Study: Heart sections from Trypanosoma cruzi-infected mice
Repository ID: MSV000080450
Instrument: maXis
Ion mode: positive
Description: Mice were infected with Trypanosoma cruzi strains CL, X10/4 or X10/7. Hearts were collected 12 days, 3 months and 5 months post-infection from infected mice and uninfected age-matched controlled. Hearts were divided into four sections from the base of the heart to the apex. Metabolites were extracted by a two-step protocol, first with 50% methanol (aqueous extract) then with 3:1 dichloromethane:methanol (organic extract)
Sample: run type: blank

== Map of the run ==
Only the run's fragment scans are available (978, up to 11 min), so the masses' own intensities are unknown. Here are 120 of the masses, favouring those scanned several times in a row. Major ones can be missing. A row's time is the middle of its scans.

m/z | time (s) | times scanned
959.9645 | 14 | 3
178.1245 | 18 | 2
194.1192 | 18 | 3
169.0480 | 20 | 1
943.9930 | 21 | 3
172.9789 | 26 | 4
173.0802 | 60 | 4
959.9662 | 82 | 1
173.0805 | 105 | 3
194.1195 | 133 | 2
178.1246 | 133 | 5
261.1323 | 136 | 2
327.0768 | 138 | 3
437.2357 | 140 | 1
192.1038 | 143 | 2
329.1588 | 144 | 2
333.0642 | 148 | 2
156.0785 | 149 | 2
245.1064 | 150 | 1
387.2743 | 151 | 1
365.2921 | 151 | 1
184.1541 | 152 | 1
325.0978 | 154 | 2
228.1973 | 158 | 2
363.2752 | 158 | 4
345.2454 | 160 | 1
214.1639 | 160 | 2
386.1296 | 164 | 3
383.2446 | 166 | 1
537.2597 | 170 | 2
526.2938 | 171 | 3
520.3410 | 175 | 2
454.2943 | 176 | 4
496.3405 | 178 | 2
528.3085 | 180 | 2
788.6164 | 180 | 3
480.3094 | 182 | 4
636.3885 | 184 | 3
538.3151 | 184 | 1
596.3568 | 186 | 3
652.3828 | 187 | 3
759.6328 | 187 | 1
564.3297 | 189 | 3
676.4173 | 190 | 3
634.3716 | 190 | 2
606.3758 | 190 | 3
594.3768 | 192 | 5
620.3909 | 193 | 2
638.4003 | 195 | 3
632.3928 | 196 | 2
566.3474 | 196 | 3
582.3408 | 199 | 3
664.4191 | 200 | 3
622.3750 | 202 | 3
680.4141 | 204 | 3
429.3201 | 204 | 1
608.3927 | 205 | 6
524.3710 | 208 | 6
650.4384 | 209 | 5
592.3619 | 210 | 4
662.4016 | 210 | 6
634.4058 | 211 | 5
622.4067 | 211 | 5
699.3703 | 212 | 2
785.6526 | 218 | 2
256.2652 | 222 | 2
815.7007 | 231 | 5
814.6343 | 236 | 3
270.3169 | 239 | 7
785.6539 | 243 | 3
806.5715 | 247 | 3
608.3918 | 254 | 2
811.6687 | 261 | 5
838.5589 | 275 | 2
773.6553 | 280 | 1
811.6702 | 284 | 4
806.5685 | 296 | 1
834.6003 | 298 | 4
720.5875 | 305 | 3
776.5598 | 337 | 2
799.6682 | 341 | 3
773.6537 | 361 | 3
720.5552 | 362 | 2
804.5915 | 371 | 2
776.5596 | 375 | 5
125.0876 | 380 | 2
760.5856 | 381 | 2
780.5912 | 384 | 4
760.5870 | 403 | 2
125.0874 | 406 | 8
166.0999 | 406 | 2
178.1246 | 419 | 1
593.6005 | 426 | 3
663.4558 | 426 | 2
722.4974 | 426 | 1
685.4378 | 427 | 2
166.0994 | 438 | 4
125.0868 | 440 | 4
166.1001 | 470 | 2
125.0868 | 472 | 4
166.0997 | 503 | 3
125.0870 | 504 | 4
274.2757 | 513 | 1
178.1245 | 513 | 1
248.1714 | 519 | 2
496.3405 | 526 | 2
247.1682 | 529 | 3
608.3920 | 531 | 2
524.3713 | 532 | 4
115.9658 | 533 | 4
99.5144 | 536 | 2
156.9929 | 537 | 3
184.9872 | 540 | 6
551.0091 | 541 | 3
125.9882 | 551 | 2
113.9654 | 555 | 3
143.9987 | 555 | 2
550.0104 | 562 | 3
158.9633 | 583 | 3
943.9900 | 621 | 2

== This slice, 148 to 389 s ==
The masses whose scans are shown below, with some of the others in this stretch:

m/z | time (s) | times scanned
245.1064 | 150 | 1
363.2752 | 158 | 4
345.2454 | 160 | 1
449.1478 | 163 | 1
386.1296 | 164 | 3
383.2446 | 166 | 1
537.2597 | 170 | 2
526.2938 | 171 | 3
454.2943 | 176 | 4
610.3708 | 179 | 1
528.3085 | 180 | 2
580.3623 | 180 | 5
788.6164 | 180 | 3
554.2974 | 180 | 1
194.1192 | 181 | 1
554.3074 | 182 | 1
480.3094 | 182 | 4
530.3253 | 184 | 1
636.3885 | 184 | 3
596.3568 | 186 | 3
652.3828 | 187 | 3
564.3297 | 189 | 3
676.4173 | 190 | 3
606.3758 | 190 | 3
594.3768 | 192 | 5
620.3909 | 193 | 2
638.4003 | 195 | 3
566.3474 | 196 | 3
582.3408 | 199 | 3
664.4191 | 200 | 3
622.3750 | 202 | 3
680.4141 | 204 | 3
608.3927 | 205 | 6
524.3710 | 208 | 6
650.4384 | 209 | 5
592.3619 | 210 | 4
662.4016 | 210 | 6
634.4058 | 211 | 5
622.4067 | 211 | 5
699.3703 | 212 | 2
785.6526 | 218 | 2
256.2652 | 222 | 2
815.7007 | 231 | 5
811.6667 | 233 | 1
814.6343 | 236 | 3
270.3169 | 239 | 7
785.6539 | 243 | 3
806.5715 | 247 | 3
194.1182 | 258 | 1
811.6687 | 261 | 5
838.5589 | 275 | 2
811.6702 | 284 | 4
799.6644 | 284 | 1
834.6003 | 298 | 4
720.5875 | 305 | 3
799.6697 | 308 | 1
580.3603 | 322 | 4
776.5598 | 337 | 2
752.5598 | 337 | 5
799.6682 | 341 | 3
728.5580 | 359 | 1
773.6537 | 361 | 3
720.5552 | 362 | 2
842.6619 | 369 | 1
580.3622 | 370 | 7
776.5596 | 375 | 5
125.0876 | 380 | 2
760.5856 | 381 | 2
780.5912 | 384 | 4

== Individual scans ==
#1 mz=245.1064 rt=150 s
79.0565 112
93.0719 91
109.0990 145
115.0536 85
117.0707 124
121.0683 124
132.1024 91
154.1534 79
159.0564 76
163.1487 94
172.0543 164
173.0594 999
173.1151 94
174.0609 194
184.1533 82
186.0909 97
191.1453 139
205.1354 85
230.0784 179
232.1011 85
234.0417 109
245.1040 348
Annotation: Small ions: 117.0707 C9H9+.

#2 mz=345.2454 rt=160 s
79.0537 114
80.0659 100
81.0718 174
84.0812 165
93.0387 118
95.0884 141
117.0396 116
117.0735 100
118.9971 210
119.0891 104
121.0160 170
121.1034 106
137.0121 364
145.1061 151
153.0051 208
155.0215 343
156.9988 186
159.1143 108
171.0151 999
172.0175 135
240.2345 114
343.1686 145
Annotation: Small ions: 84.0812 C5H10N+.

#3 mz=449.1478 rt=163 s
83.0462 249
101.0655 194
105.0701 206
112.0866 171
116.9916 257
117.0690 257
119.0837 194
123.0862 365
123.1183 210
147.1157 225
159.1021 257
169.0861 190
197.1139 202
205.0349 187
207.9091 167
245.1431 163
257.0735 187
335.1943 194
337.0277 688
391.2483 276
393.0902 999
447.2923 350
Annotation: Small ions: 123.1183 C9H15+, 105.0701 C8H9+.

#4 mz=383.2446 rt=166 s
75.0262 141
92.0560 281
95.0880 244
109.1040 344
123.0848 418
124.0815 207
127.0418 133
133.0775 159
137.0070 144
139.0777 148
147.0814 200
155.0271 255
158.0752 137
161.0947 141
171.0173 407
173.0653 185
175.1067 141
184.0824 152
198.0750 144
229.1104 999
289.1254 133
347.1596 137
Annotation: Not annotated.

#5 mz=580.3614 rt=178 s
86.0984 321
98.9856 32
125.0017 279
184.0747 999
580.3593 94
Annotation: Ion C28H55NO9P+, likely [M+H]+ of C28H54NO9P; structure open. Estimated probability 0.90. Class: Glycerophospholipids.

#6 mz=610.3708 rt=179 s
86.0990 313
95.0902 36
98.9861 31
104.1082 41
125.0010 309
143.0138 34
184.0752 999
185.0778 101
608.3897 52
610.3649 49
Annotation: Tentatively the lipid PC 21:1;O2 (C29H56NO10P, [M+H]+). Estimated probability 0.93.
Annotated peaks: 104.1082 = C5H14NO+; 184.0752 = C12H10NO+; 610.3649 = C29H57NO10P+ (precursor)

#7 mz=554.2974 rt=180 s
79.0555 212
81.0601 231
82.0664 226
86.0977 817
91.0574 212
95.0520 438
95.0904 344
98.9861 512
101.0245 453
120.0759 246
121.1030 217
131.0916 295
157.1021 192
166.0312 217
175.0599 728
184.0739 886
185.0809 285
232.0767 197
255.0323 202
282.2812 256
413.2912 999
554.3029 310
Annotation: Small ions: 157.1021 C12H13+, 86.0977 C5H12N+, 82.0664 C5H8N+, 79.0555 C6H7+.

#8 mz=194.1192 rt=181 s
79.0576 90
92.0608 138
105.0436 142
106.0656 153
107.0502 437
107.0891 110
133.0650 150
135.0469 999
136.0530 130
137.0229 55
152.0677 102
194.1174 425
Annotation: Losses from the precursor: C3H9N to 135.0469. Small ions: 107.0502 C7H7O+, 106.0656 C7H8N+.

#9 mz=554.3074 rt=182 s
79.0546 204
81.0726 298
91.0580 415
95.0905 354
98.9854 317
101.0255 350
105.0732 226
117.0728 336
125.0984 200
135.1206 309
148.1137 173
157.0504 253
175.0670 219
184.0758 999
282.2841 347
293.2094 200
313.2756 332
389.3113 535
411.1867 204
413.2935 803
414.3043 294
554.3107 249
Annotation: Ion formula C25H49NO10P+; adduct and structure open. Estimated probability 0.95. Class: Glycerophospholipids. This scan alone may not settle the call.
Annotated peaks: 79.0546 = C6H7+; 98.9854 = H4O4P+; 157.0504 = C7H9O4+; 184.0758 = C12H10NO+; 293.2094 = C18H29O3+; 313.2756 = C19H37O3+; 413.2935 = C23H41O6+; 554.3107 = C25H49NO10P+ (precursor)

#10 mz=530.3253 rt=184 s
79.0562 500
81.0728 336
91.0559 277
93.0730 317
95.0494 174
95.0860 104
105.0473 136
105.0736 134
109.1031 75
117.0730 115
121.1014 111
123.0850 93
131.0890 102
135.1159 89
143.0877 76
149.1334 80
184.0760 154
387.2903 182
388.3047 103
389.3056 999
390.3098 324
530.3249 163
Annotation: Tentative composition C27H49NO7P+. Estimated probability 0.85. Class: Glycerophospholipids.
Annotated peaks: 95.0494 = C6H7O+; 95.0860 = C7H11+; 121.1014 = C9H13+; 135.1159 = C10H15+; 149.1334 = C11H17+; 184.0760 = C12H10NO+; 387.2903 = C25H39O3+; 389.3056 = C25H41O3+; 530.3249 = C27H49NO7P+ (precursor)

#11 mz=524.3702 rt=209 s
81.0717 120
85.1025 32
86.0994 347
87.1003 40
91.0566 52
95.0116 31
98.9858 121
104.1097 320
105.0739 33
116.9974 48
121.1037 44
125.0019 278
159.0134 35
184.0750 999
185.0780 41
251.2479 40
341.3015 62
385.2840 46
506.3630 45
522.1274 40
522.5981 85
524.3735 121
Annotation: Ion formula C26H55NO7P+; adduct and structure open. Estimated probability 0.98. Class: Glycerophospholipids. This scan alone may not settle the call.
Annotated peaks: 506.3630 = C26H53NO6P+; 524.3735 = C26H55NO7P+ (precursor)

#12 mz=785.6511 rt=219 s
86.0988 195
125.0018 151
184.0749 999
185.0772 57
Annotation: Lipid: SM 40:2;O2 (C45H89N2O6P, [M+H]+). Sum composition; the individual chains are not resolved.

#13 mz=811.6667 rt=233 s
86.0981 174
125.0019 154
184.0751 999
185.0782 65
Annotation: Lipid: SM 42:3;O2 (C47H91N2O6P, [M+H]+). Sum composition; the individual chains are not resolved.
Annotated peaks: 184.0751 = C12H10NO+

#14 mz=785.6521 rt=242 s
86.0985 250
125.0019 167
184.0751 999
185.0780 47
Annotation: [M+H]+ of SM 40:2;O2, C45H89N2O6P (rule-based lipid annotation).

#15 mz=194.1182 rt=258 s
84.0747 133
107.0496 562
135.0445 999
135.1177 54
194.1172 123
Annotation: Ion formula C11H16NO2+; adduct and structure open. Estimated probability 0.98.
Annotated peaks: 107.0496 = C7H7O+; 135.0445 = C8H7O2+; 135.1177 = C10H15+; 194.1172 = C11H16NO2+ (precursor)

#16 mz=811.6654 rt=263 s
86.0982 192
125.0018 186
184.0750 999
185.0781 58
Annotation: Level 3: SM 42:3;O2 | C47H91N2O6P | [M+H]+.

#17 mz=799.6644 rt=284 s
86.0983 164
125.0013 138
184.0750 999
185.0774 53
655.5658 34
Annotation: [M+H]+ of SM 41:2;O2, C46H91N2O6P (rule-based lipid annotation).

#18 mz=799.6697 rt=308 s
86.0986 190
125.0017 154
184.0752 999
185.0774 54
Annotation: [M+H]+ of SM 41:2;O2, C46H91N2O6P (rule-based lipid annotation).
Annotated peaks: 184.0752 = C12H10NO+

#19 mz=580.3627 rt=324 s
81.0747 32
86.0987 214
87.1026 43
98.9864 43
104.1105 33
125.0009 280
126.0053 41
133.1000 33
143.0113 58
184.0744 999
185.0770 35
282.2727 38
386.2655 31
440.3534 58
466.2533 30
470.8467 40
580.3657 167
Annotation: Ion C28H55NO9P+, likely [M+H]+ of C28H54NO9P; structure open. Estimated probability 0.83. Class: Glycerophospholipids.
Annotated peaks: 143.0113 = C2H8O5P+; 440.3534 = C22H51NO5P+; 580.3657 = C28H55NO9P+ (precursor)

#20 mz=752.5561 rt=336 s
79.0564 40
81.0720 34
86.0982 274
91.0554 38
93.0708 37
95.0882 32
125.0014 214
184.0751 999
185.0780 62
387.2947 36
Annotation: Ion formula C43H79NO7P+; adduct and structure open. Estimated probability 0.99. Class: Glycerophospholipids.

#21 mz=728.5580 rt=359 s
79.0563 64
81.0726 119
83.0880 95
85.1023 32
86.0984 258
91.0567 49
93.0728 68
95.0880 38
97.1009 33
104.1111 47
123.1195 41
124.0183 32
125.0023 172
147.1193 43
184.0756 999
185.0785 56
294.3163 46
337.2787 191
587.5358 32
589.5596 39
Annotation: Tentative composition C41H79NO7P+. Estimated probability 0.88. Class: Glycerophospholipids.
Annotated peaks: 184.0756 = C12H10NO+; 294.3163 = C20H40N+

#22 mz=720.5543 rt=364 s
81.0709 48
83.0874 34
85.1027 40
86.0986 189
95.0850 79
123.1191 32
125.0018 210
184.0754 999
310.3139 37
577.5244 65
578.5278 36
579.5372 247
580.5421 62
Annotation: Ion formula C39H79NO8P+; adduct and structure open. Estimated probability 1.00. Class: Glycerophospholipids.
Annotated peaks: 81.0709 = C6H9+; 95.0850 = C7H11+; 184.0754 = C12H10NO+; 577.5244 = C37H69O4+; 579.5372 = C37H71O4+

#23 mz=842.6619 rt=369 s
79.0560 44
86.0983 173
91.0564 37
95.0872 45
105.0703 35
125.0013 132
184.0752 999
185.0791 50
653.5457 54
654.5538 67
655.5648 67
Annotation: Fragments are those of a phosphatidylcholine. Mass fits PC 40:2, C48H92NO8P, as [M+H]+. Sum composition; the individual chains are not resolved.
Annotated peaks: 184.0752 = C12H10NO+; 653.5457 = C36H78O7P+; 654.5538 = C39H77NO4P+

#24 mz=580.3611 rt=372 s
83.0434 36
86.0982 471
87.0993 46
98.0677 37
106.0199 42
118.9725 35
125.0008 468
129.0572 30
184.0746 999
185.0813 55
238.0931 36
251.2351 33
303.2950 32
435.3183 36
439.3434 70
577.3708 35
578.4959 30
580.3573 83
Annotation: Tentative composition C28H55NO9P+. Estimated probability 0.87. Class: Glycerophospholipids.
Annotated peaks: 439.3434 = C26H47O5+; 580.3573 = C28H55NO9P+ (precursor)

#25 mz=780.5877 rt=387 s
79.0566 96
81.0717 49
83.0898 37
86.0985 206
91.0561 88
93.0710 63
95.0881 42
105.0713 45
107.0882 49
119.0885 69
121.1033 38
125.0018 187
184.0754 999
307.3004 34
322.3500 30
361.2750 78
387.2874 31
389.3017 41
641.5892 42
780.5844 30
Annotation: Tentative composition C45H83NO7P+. Estimated probability 0.88. Class: Glycerophospholipids.
Annotated peaks: 93.0710 = C7H9+; 105.0713 = C8H9+; 184.0754 = C12H10NO+; 361.2750 = C23H37O3+; 641.5892 = C43H77O3+; 780.5844 = C45H83NO7P+ (precursor)

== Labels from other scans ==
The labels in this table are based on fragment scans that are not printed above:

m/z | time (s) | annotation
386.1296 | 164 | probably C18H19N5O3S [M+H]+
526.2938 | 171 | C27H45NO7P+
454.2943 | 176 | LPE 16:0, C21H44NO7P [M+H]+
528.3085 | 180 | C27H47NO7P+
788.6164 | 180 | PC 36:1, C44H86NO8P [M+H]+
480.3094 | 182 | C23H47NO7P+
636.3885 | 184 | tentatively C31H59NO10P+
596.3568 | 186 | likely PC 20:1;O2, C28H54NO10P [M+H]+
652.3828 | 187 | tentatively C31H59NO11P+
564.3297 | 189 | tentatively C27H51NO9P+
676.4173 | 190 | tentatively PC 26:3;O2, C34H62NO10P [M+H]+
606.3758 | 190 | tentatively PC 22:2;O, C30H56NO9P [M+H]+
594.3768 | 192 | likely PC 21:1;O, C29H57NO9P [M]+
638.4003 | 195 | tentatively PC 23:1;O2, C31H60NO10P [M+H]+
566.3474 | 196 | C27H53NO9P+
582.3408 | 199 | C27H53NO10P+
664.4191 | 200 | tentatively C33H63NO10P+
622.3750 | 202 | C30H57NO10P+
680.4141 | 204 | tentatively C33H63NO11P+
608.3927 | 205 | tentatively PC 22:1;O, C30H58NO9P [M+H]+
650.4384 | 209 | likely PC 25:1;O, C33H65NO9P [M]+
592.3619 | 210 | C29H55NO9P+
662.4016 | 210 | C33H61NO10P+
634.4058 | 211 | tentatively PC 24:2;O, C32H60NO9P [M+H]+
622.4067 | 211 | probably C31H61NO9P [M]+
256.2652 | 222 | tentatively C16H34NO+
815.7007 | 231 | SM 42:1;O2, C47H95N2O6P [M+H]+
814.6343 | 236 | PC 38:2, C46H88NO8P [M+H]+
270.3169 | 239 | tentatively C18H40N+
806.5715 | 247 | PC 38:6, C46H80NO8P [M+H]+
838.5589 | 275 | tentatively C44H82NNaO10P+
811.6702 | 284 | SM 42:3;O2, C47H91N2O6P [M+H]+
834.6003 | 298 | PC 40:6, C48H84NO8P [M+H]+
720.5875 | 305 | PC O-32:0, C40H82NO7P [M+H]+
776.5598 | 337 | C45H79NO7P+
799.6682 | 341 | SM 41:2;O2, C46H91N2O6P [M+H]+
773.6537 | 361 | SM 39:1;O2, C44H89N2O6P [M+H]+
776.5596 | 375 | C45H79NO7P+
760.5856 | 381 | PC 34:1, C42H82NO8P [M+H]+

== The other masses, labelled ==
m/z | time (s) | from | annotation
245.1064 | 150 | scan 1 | unknown
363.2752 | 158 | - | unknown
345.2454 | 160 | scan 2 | unknown
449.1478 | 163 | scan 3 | unknown
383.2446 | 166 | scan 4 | unknown
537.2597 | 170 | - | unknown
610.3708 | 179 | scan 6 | tentatively PC 21:1;O2, C29H56NO10P [M+H]+
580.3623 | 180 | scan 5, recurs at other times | probably C28H54NO9P [M+H]+ (perhaps background, or a peak's tail)
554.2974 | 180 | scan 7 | unknown
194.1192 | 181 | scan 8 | unknown
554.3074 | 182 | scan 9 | probably C25H49NO10P+
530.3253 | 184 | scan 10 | tentatively C27H49NO7P+
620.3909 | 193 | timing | probably [M+H-H2O]+ of the molecule that gives 638.4003 (tentatively PC 23:1;O2)
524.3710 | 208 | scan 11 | probably C26H55NO7P+
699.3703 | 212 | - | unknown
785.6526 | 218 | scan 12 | SM 40:2;O2, C45H89N2O6P [M+H]+
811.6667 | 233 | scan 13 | SM 42:3;O2, C47H91N2O6P [M+H]+
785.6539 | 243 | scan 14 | SM 40:2;O2, C45H89N2O6P [M+H]+
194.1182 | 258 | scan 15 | C11H16NO2+
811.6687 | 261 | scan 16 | SM 42:3;O2, C47H91N2O6P [M+H]+
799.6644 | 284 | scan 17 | SM 41:2;O2, C46H91N2O6P [M+H]+
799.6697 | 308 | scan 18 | SM 41:2;O2, C46H91N2O6P [M+H]+
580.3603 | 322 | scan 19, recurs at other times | probably C28H54NO9P [M+H]+ (perhaps background, or a peak's tail)
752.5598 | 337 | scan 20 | C43H79NO7P+
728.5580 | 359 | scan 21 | tentatively C41H79NO7P+
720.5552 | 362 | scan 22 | C39H79NO8P+
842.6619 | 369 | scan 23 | PC 40:2, C48H92NO8P [M+H]+
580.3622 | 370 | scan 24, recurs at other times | tentatively C28H55NO9P+ (perhaps background, or a peak's tail)
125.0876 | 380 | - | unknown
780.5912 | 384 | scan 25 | tentatively C45H83NO7P+

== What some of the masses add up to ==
- At 195 s, 2 masses probably come from one molecule, tentatively PC 23:1;O2 (C31H60NO10P): 638.4003 [M+H]+ and 620.3909 [M+H-H2O]+.